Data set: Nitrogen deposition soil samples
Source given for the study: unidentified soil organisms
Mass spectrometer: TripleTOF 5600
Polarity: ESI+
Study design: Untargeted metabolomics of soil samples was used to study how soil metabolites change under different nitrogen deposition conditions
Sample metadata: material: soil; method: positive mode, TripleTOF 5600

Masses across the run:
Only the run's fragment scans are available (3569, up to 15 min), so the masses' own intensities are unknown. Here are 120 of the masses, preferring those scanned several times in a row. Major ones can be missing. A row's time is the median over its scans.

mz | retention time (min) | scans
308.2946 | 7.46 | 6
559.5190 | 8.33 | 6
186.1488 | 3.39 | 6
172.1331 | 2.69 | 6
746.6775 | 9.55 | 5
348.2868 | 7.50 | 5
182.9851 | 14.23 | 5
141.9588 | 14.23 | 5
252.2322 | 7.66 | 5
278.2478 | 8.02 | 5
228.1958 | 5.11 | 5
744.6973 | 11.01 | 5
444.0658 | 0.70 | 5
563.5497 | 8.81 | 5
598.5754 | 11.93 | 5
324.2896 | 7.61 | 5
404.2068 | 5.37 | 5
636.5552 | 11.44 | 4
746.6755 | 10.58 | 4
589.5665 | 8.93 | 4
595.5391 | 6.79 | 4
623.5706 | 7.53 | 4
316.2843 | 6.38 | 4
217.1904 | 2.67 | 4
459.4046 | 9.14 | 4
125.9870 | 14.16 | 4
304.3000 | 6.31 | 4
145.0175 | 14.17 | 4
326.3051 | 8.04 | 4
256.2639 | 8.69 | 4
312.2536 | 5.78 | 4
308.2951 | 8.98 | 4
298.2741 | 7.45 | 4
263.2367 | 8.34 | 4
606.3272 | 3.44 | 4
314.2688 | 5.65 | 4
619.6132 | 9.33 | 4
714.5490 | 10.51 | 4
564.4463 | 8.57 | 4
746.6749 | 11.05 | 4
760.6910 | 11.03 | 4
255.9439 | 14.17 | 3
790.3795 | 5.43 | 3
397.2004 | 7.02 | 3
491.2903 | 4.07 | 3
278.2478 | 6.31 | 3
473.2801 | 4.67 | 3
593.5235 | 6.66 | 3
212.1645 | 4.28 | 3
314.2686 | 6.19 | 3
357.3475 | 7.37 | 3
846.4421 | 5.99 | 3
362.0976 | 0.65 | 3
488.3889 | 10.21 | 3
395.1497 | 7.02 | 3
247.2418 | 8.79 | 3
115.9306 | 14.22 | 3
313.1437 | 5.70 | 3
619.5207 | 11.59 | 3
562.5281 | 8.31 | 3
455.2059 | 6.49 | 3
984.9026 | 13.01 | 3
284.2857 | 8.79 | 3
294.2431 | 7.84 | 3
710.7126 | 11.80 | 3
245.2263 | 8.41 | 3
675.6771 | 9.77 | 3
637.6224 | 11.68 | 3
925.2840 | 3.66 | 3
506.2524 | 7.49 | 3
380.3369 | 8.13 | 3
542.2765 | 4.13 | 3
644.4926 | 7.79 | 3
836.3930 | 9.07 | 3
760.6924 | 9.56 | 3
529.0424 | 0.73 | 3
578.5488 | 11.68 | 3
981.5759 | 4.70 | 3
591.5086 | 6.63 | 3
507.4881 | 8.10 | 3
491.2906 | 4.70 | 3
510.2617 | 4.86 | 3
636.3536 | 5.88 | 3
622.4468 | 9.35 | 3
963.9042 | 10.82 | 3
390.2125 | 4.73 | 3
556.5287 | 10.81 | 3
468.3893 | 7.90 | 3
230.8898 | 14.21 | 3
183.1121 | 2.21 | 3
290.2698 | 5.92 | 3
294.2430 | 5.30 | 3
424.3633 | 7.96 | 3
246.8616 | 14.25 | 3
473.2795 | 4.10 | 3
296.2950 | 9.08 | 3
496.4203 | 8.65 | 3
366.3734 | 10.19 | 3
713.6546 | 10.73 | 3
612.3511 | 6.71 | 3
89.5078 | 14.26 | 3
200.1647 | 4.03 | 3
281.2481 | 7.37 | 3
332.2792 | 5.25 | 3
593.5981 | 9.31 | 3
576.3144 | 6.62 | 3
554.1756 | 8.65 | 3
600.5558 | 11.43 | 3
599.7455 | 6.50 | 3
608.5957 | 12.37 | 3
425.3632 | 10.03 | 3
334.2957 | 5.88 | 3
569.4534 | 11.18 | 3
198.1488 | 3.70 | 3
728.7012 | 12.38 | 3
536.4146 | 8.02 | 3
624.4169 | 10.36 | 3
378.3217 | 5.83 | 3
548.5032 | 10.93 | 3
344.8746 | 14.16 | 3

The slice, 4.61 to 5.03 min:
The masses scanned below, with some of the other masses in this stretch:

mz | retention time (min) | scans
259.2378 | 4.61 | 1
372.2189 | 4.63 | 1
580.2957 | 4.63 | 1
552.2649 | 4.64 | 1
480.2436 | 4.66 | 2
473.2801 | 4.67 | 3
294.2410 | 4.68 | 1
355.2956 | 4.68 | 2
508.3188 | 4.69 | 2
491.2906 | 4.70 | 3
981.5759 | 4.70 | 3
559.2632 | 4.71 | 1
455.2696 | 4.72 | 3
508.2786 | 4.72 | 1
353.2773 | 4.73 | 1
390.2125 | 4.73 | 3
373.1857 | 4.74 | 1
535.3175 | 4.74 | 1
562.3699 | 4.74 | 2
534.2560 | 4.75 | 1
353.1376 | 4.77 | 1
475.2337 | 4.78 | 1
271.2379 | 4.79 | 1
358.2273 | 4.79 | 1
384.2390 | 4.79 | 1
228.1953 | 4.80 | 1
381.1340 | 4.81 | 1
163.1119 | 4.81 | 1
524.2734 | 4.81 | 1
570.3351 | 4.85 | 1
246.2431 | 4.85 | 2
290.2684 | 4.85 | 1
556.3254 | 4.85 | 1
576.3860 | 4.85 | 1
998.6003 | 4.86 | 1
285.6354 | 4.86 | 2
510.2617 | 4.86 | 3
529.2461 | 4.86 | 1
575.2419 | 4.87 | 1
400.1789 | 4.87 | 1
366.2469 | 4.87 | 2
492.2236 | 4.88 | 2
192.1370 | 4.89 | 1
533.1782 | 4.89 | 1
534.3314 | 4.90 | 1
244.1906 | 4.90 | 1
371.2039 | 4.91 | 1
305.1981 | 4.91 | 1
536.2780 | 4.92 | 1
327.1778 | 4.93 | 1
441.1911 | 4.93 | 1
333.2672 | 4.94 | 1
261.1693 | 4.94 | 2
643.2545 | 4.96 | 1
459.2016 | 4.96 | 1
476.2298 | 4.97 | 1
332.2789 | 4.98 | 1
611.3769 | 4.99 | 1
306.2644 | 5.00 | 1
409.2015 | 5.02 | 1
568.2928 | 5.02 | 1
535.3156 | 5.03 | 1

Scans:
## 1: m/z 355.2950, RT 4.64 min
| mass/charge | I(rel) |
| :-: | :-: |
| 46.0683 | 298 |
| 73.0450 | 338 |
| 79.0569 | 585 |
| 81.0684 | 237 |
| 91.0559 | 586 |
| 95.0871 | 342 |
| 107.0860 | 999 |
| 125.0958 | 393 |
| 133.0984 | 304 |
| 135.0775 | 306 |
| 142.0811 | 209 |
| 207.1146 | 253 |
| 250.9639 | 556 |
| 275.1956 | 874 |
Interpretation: Low-mass fragments fit 107.0860 C8H11+, 95.0871 C7H11+.

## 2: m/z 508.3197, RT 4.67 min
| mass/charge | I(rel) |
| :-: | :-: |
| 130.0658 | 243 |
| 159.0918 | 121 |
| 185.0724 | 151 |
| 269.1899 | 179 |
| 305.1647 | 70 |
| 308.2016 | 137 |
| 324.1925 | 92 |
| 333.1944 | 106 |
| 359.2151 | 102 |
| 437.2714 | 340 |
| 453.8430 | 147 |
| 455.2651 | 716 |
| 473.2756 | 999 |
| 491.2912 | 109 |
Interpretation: Tentative composition C30H42N3O4+. This ion alone may not settle the call.
Assigned peaks: 491.2912 C30H39N2O4+ loss of NH3; 473.2756 C30H37N2O3+ loss of H2O + NH3; 455.2651 C30H35N2O2+ loss of 2 H2O + NH3; 437.2714 C28H37O4+ loss of C2H5N3; 359.2151 C24H27N2O+; 333.1944 C22H25N2O+; 308.2016 C21H26NO+; 305.1647 C20H21N2O+; 269.1899 C19H25O+; 185.0724 C11H9N2O+; 159.0918 C10H11N2+; 130.0658 C9H8N+

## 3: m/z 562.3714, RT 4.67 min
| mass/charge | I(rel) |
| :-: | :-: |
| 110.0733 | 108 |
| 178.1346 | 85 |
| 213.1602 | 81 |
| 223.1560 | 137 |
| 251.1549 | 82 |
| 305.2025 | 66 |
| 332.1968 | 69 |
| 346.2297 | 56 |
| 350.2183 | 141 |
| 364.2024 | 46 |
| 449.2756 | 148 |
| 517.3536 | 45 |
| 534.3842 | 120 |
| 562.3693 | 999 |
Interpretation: Likely formula C28H47N7O5 ([M+H]+, ion C28H48N7O5+). Likely class: Carboxylic acids and derivatives. A better scan would help confirm this.
Assigned peaks: 562.3693 C28H48N7O5+ precursor; 517.3536 C27H45N6O4+ loss of CH3NO; 449.2756 C23H37N4O5+; 350.2183 C17H28N5O3+; 332.1968 C18H26N3O3+; 305.2025 C21H25N2+; 251.1549 C17H19N2+; 213.1602 C11H21N2O2+; 178.1346 C10H16N3+

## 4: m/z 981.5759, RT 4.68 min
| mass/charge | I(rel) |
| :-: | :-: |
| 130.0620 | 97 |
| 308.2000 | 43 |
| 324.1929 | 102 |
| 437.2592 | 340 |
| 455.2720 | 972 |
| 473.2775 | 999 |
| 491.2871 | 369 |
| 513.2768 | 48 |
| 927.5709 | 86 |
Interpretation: Ion formula C60H77N4O8+; adduct and structure open. This ion alone may not settle the call.
Assigned peaks: 308.2000 C21H26NO+

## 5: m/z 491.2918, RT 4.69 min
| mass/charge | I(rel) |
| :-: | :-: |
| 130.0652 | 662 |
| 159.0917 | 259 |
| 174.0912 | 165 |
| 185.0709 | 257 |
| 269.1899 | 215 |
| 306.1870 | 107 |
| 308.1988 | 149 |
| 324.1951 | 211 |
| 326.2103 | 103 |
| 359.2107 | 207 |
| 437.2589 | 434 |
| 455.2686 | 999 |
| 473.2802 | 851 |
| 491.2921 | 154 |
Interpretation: Likely formula C30H38N2O4 ([M+H]+, ion C30H39N2O4+).
Assigned peaks: 491.2921 C30H39N2O4+ precursor; 473.2802 C30H37N2O3+ loss of H2O; 455.2686 C30H35N2O2+ loss of 2 H2O; 437.2589 C30H33N2O+ loss of 3 H2O; 359.2107 C24H27N2O+; 326.2103 C21H28NO2+; 324.1951 C21H26NO2+; 308.1988 C21H26NO+; 306.1870 C21H24NO+; 269.1899 C19H25O+; 185.0709 C11H9N2O+; 174.0912 C11H12NO+; 159.0917 C10H11N2+; 130.0652 C9H8N+

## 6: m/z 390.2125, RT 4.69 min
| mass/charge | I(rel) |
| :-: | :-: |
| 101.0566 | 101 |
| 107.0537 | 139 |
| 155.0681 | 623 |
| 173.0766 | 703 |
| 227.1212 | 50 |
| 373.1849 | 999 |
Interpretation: Tentative composition C18H32NO8+. This ion alone may not settle the call. Much of the strong signal is not assigned to this ion.

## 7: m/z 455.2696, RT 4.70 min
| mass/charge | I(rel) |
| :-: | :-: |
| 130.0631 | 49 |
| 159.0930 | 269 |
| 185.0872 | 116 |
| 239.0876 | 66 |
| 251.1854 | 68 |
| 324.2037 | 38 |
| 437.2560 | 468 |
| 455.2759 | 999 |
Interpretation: Comes out with scan 5, and together they fit one molecule, C30H38N2O4, as [M+H]+ there and [M+H-2H2O]+ here. From this scan alone: Losses from the precursor: H2O to 437.2560. Candidate ion formulas, none certain: C22H39N4O4S+, score 0.22.

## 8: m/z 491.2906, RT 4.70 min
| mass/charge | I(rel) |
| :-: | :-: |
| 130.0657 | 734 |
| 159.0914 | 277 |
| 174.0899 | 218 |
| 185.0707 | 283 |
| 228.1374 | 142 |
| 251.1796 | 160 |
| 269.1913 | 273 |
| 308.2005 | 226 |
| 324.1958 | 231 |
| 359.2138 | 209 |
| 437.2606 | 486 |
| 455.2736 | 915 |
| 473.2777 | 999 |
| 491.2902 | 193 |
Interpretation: Likely formula C30H38N2O4 ([M+H]+, ion C30H39N2O4+).
Assigned peaks: 491.2902 C30H39N2O4+ precursor; 473.2777 C30H37N2O3+ loss of H2O; 455.2736 C30H35N2O2+ loss of 2 H2O; 437.2606 C30H33N2O+ loss of 3 H2O; 359.2138 C24H27N2O+; 324.1958 C21H26NO2+; 308.2005 C21H26NO+; 269.1913 C19H25O+; 251.1796 C19H23+; 228.1374 C15H18NO+; 185.0707 C11H9N2O+; 174.0899 C11H12NO+; 159.0914 C10H11N2+; 130.0657 C9H8N+

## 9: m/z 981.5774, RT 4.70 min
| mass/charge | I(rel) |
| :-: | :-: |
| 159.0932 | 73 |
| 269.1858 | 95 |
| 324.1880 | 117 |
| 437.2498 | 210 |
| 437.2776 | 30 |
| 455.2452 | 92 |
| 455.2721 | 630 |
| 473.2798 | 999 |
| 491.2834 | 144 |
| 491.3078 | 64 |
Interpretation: Comes out with scan 5, and together they fit one molecule, C30H38N2O4, as [M+H]+ there and [2M+H]+ here. So this ion is probably C60H77N4O8+.
Assigned peaks: 269.1858 C14H25N2O3+

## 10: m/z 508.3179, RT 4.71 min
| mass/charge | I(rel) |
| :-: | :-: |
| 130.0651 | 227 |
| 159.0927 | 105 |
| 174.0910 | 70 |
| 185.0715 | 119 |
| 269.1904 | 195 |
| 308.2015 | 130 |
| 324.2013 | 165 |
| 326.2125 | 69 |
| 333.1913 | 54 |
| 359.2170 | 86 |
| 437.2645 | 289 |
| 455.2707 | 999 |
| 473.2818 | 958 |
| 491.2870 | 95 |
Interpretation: Comes out with scan 5, and the two masses fit one molecule, C30H38N2O4, as [M+H]+ there and [M+NH4]+ here. That would make the ion C30H42N3O4+.
Assigned peaks: 491.2870 C30H39N2O4+ loss of NH3; 473.2818 C30H37N2O3+ loss of H2O + NH3; 455.2707 C30H35N2O2+ loss of 2 H2O + NH3; 437.2645 C28H37O4+ loss of C2H5N3; 326.2125 C21H28NO2+; 308.2015 C21H26NO+; 269.1904 C19H25O+; 185.0715 C11H9N2O+; 174.0910 C11H12NO+; 159.0927 C10H11N2+; 130.0651 C9H8N+

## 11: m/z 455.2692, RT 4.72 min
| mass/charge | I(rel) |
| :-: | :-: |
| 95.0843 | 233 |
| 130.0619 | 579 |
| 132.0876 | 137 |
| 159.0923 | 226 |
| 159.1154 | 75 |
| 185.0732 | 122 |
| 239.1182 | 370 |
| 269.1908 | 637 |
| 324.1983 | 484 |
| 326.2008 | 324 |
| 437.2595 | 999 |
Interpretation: Comes out with scan 5, and the two masses fit one molecule, C30H38N2O4, as [M+H]+ there and [M+H-2H2O]+ here. From this scan alone: Losses from the precursor: H2O to 437.2595. Candidate ion formulas, none certain: C22H39N4O4S+, score 0.23.

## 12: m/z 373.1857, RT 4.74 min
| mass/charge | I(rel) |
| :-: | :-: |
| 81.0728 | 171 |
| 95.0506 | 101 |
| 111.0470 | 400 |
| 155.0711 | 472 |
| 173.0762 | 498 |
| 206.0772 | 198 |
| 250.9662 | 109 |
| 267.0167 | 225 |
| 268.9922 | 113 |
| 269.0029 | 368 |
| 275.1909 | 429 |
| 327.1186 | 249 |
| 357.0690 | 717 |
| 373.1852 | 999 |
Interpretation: Ion formula C18H29O8+; adduct and structure open. A better scan would help confirm this. Much of the strong signal is not assigned to this ion.

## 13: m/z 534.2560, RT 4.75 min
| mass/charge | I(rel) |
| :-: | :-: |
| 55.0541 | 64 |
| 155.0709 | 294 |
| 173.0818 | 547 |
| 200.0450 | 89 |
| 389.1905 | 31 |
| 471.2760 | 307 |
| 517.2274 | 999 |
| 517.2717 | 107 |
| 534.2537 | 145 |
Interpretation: Likely formula C24H36O12 ([M+NH4]+, ion C24H40NO12+). A better scan would help confirm this.
Candidates for C24H36O12 [M+NH4]+, with the chance of each: O=C1CCCCC(=O)OCCOC(=O)CCCCC(=O)OCCOC(=O)CCCCC(=O)OCCO1 (in silico) (0.18); something else (0.82)
Assigned peaks: 534.2537 C24H40NO12+ precursor; 517.2274 C24H37O12+ loss of NH3; 173.0818 C8H13O4+; 155.0709 C8H11O3+; 55.0541 C4H7+

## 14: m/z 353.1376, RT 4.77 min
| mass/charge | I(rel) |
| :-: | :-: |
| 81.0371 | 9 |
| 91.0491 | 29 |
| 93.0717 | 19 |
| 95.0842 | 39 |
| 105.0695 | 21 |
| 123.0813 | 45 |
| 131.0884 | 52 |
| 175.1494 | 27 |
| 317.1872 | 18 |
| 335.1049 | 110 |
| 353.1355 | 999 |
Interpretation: Ion formula C19H22NaO5+; adduct and structure open. This ion alone may not settle the call.

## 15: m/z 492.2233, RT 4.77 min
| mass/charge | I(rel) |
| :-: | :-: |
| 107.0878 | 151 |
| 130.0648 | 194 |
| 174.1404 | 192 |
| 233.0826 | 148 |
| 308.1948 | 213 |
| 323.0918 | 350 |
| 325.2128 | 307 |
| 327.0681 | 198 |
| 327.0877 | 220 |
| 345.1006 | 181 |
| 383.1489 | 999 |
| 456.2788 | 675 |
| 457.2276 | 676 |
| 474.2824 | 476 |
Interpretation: Ion formula C25H34NO9+; adduct and structure open. A better scan would help confirm this. Much of the strong signal is not assigned to this ion.

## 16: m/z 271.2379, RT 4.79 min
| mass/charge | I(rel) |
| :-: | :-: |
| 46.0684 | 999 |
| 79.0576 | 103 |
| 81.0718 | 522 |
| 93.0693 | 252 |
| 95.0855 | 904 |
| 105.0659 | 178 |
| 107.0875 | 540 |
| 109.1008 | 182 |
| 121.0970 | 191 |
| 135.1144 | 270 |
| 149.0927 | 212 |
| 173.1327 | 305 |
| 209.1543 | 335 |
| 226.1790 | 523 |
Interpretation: Losses from the precursor: C2H7N to 226.1790.

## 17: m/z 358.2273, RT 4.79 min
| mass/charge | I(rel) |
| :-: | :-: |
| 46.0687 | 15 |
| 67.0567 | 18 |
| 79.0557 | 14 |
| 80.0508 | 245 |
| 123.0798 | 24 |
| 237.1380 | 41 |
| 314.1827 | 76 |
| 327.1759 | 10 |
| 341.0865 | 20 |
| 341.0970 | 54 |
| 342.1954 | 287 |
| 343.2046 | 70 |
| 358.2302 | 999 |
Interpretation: Likely formula C24H28N3 ([M]+, ion C24H28N3+). Likely class: Benzene and substituted derivatives.
Candidates for C24H28N3 [M]+, with the chance of each: CNc1ccc(C(=C2C=CC(=[N+](C)C)C=C2)c2ccc(N(C)C)cc2)cc1 (0.50); something else (0.50)
Assigned peaks: 358.2302 C24H28N3+ precursor; 342.1954 C23H24N3+ loss of CH4; 237.1380 C16H17N2+; 80.0508 C5H6N+; 79.0557 C6H7+

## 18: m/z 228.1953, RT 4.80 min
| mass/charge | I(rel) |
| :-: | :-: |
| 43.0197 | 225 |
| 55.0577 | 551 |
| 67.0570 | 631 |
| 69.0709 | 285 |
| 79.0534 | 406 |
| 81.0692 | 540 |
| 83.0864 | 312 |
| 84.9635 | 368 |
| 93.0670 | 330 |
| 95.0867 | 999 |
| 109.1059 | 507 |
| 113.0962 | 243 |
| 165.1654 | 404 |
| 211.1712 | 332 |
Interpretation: Low-mass fragments fit 95.0867 C7H11+, 83.0864 C6H11+, 69.0709 C5H9+.

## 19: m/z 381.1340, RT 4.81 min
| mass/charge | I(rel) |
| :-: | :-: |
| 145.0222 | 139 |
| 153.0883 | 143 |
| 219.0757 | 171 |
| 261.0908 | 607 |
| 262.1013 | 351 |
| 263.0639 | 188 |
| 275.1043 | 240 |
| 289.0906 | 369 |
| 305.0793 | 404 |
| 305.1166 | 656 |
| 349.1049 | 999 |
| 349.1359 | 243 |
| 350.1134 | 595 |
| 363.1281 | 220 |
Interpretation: Tentative composition C22H21O6+.
Assigned peaks: 349.1049 C21H17O5+ loss of CH4O; 305.1166 C20H17O3+ loss of C2H4O3; 305.0793 C19H13O4+ loss of C3H8O2; 275.1043 C19H15O2+; 261.0908 C18H13O2+

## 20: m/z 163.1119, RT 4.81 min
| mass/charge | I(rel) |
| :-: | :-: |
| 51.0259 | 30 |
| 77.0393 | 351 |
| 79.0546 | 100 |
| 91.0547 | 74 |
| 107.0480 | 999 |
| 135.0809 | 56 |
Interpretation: Ion formula C11H15O+; adduct and structure open.
Assigned peaks: 135.0809 C9H11O+ loss of C2H4; 107.0480 C7H7O+ loss of C4H8; 91.0547 C7H7+ loss of C4H8O; 79.0546 C6H7+ loss of C5H8O; 77.0393 C6H5+ loss of C5H10O

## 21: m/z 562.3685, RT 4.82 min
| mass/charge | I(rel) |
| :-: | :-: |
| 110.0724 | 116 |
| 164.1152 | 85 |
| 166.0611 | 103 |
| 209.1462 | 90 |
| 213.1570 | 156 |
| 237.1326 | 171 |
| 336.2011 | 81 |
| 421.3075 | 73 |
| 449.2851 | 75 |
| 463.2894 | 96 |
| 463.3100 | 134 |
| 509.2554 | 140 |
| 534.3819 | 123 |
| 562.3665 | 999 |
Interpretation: Likely formula C28H47N7O5 ([M+H]+, ion C28H48N7O5+). Likely class: Carboxylic acids and derivatives. A better scan would help confirm this.
Assigned peaks: 562.3665 C28H48N7O5+ precursor; 463.2894 C24H39N4O5+ loss of C4H9N3; 449.2851 C22H37N6O4+; 166.0611 C7H8N3O2+

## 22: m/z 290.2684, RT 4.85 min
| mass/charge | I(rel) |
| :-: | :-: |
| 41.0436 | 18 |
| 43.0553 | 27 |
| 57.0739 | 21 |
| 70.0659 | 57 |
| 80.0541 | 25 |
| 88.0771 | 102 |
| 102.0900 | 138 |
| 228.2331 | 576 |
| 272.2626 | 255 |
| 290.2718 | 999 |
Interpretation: Likely formula C16H35NO3 ([M+H]+, ion C16H36NO3+).
Candidates for C16H35NO3 [M+H]+, with the chance of each: N,N-bis(2-hydroxyethyl)dodecan-1-amine oxide, CCCCCCCCCCCC[N+]([O-])(CCO)CCO (0.23); 2-[decyl-[2-(2-hydroxyethoxy)ethyl]amino]ethanol, CCCCCCCCCCN(CCO)CCOCCO (0.21); 1-[bis(2-hydroxyethyl)amino]dodecan-2-ol, CCCCCCCCCCC(O)CN(CCO)CCO (0.05); something else (0.51)
Assigned peaks: 290.2718 C16H36NO3+ precursor; 228.2331 C14H30NO+ loss of C2H6O2; 102.0900 C5H12NO+; 88.0771 C4H10NO+; 70.0659 C4H8N+; 43.0553 C3H7+

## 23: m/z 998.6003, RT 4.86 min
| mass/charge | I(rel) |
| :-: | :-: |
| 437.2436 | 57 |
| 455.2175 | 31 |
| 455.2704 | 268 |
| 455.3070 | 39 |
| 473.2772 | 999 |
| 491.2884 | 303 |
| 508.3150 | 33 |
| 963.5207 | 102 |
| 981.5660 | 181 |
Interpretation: Likely formula C30H38N2O4 ([2M+NH4]+, ion C60H80N5O8+). This ion alone may not settle the call.
Assigned peaks: 981.5660 C60H77N4O8+ loss of NH3

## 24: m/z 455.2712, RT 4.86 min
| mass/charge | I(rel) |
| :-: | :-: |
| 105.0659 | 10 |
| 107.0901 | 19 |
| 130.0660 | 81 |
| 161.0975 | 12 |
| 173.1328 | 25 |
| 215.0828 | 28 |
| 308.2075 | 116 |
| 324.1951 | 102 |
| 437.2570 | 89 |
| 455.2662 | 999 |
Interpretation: Elutes with scan 5, and together they fit one molecule, C30H38N2O4, as [M+H]+ there and [M+H-2H2O]+ here. From this scan alone: Losses from the precursor: H2O to 437.2570. Low-mass fragments fit 173.1328 C13H17+. Candidate ion formulas, none certain: C21H40N2NaO7+, score 0.09.

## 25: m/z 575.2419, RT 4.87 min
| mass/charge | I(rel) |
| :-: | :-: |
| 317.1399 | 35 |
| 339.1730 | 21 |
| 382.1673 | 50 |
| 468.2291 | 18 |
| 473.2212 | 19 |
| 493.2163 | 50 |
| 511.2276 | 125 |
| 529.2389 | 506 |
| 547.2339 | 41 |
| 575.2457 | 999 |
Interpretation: Losses from the precursor: CH2O2 to 529.2389, CH2O2 + H2O to 511.2276. Candidate ion formulas, none certain: C29H39N2O8S+, score 0.21; C25H39N2O13+, score 0.18.

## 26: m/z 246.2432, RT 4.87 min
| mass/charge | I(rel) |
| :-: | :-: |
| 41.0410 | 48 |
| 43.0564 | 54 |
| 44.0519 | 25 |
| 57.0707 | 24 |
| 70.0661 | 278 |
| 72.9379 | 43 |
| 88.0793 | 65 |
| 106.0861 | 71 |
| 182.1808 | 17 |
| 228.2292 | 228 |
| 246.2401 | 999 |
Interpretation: Ion formula C14H32NO2+; adduct and structure open. A better scan would help confirm this.

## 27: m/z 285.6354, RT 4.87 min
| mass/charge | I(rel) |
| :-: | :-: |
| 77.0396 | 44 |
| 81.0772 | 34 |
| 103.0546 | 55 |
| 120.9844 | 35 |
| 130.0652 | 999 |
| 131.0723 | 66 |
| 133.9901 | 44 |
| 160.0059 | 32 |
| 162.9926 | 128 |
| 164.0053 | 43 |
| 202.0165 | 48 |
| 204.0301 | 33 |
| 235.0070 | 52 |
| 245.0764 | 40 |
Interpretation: Not annotated.

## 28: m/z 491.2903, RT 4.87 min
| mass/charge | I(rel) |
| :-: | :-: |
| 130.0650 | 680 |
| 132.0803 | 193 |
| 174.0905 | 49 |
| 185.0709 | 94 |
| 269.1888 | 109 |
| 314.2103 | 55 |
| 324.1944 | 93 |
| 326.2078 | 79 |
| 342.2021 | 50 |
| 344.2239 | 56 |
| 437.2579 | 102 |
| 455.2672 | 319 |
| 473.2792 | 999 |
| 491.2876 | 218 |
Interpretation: Likely formula C30H38N2O4 ([M+H]+, ion C30H39N2O4+).
Assigned peaks: 491.2876 C30H39N2O4+ precursor; 473.2792 C30H37N2O3+ loss of H2O; 455.2672 C30H35N2O2+ loss of 2 H2O; 437.2579 C30H33N2O+ loss of 3 H2O; 326.2078 C21H28NO2+; 324.1944 C21H26NO2+; 314.2103 C20H28NO2+; 269.1888 C19H25O+; 185.0709 C11H9N2O+; 174.0905 C11H12NO+; 132.0803 C9H10N+; 130.0650 C9H8N+

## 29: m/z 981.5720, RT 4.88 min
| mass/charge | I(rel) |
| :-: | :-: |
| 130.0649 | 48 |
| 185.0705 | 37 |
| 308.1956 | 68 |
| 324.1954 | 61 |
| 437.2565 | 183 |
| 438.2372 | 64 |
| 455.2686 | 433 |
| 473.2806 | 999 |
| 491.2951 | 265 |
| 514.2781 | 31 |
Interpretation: Comes out with scan 5, and together they fit one molecule, C30H38N2O4, as [M+H]+ there and [2M+H]+ here. So this ion is probably C60H77N4O8+.
Assigned peaks: 438.2372 C25H32N3O4+; 324.1954 C21H26NO2+; 308.1956 C16H26N3O3+; 130.0649 C9H8N+

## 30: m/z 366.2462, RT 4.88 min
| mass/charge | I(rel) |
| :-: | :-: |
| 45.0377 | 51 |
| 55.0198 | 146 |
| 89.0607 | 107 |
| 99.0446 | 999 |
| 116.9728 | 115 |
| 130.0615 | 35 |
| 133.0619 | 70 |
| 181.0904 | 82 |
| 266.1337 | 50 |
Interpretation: [M+NH4]+ of C17H32O7; best candidate, uncertain: C=CC(=O)OCCOCCOCCOCCOCCOCCCC. Likely class: Carboxylic acids and derivatives.
Candidates for C17H32O7 [M+NH4]+, with the chance of each: C=CC(=O)OCCOCCOCCOCCOCCOCCCC (0.59); something else (0.41)
Assigned peaks: 99.0446 C5H7O2+; 89.0607 C4H9O2+

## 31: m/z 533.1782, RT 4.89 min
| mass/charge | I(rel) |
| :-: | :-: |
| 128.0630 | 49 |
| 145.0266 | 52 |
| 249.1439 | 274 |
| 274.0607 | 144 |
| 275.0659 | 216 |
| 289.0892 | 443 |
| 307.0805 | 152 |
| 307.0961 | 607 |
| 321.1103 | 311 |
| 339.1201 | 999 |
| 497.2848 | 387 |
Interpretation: Candidate ion formulas, none certain: C28H30NaO9+, score 0.14.

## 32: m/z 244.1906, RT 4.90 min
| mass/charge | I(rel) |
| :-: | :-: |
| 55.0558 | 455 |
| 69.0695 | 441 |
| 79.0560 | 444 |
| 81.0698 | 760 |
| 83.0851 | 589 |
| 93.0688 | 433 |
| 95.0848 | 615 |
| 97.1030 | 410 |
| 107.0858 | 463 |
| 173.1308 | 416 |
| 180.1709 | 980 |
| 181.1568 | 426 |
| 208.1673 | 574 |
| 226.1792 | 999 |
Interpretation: Likely formula C13H25NO3 ([M+H]+, ion C13H26NO3+). Likely class: Fatty Acyls.
Candidates for C13H25NO3 [M+H]+, with the chance of each: 13-amino-13-oxotridecanoic acid, NC(=O)CCCCCCCCCCCC(=O)O (in silico) (0.21); something else (0.79)
Assigned peaks: 226.1792 C13H24NO2+ loss of H2O; 208.1673 C13H22NO+ loss of 2 H2O; 181.1568 C12H21O+ loss of CH5NO2; 173.1308 C13H17+; 107.0858 C8H11+; 95.0848 C7H11+; 93.0688 C7H9+; 83.0851 C6H11+; 81.0698 C6H9+; 69.0695 C5H9+; 55.0558 C4H7+

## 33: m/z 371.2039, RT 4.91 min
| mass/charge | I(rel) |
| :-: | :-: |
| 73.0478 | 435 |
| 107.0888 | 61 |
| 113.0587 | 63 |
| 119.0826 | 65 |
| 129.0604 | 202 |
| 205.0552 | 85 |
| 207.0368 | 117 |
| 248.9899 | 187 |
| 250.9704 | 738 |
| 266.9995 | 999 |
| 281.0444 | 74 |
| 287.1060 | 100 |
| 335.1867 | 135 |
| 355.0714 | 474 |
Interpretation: Appears at about the same time as scan 30, and the two masses fit one molecule, C17H32O7, as [M+NH4]+ there and [M+Na]+ here. Going by this scan only: Likely siloxane background ion.

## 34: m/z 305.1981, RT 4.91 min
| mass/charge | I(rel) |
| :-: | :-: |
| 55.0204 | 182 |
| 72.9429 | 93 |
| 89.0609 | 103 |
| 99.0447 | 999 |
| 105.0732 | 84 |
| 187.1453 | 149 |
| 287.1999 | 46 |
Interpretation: Tentative composition C15H29O6+.
Assigned peaks: 99.0447 C5H7O2+; 89.0609 C4H9O2+

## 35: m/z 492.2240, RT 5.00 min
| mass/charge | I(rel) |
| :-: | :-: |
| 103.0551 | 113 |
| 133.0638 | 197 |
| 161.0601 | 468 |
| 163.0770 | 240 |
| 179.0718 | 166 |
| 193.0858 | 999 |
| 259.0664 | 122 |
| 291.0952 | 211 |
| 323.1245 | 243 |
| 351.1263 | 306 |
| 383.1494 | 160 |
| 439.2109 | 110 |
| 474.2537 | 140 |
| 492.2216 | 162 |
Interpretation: Ion formula C25H34NO9+; adduct and structure open.
Assigned peaks: 492.2216 C25H34NO9+ precursor; 383.1494 C22H23O6+; 193.0858 C11H13O3+; 179.0718 C10H11O3+; 161.0601 C10H9O2+; 133.0638 C9H9O+; 103.0551 C8H7+

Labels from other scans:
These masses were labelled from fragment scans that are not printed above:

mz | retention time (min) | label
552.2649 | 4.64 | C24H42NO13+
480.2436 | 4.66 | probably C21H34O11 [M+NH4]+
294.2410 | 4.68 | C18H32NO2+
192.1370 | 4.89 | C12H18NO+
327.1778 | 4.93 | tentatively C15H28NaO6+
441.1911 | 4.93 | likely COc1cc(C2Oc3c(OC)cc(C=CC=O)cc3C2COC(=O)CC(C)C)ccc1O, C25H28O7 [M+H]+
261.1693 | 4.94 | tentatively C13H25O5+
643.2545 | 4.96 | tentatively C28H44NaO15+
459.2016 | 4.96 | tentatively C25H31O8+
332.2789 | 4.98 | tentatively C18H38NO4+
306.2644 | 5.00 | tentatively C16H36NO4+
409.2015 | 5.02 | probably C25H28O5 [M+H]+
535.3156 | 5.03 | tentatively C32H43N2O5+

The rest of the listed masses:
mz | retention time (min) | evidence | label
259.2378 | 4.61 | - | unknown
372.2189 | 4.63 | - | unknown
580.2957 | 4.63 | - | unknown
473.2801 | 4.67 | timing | probably [M+H-H2O]+ of the molecule that gives 491.2906 (C30H38N2O4)
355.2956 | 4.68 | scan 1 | unknown
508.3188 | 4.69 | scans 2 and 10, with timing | probably [M+NH4]+ of the molecule that gives 491.2906 (C30H38N2O4)
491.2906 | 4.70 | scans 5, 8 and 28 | probably C30H38N2O4 [M+H]+
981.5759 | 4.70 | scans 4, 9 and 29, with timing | probably [2M+H]+ of the molecule that gives 491.2906 (C30H38N2O4)
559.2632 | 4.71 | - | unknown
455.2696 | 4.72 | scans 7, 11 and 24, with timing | probably [M+H-2H2O]+ of the molecule that gives 491.2906 (C30H38N2O4)
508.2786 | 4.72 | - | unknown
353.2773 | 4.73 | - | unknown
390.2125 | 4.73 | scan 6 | tentatively C18H32NO8+ (the spectrum may be mixed)
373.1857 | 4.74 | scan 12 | probably C18H29O8+ (the spectrum may be mixed)
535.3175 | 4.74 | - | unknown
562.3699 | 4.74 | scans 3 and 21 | probably C28H47N7O5 [M+H]+
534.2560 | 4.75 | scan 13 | probably C24H36O12 [M+NH4]+
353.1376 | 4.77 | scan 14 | probably C19H22NaO5+
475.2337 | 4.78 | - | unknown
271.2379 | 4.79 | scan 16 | unknown
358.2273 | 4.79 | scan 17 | probably C24H28N3 [M]+
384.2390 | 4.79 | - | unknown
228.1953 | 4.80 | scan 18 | unknown
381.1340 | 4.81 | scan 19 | tentatively C22H21O6+
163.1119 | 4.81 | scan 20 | C11H15O+
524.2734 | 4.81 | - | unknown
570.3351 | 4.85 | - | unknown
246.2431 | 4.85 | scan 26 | probably C14H32NO2+
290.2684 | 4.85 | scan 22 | probably C16H35NO3 [M+H]+
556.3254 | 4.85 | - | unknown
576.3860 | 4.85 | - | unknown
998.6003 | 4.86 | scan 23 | probably C30H38N2O4 [2M+NH4]+
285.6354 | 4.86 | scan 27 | unknown
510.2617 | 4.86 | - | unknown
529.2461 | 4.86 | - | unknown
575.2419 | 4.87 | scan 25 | unknown
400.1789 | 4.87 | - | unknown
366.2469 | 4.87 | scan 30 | tentatively C=CC(=O)OCCOCCOCCOCCOCCOCCCC, C17H32O7 [M+NH4]+, usually a lab contaminant
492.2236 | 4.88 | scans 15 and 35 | probably C25H34NO9+ (the spectrum may be mixed)
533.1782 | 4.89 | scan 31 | unknown
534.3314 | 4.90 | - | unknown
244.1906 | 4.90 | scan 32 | probably C13H25NO3 [M+H]+
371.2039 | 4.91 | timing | probably [M+Na]+ of the molecule that gives 366.2469 (tentatively C=CC(=O)OCCOCCOCCOCCOCCOCCCC), usually a lab contaminant
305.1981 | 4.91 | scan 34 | tentatively C15H29O6+
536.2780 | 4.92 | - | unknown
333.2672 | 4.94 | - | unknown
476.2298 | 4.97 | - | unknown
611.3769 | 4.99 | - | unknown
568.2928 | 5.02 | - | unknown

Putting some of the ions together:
- At 4.70 min, 5 masses probably come from one molecule, C30H38N2O4: 491.2906 [M+H]+, 508.3188 [M+NH4]+, 473.2801 [M+H-H2O]+, 455.2696 [M+H-2H2O]+ and 981.5759 [2M+H]+.
- At 4.87 min, 2 masses probably come from one molecule, tentatively C=CC(=O)OCCOCCOCCOCCOCCOCCCC (C17H32O7), usually a lab contaminant: 366.2469 [M+NH4]+ and 371.2039 [M+Na]+.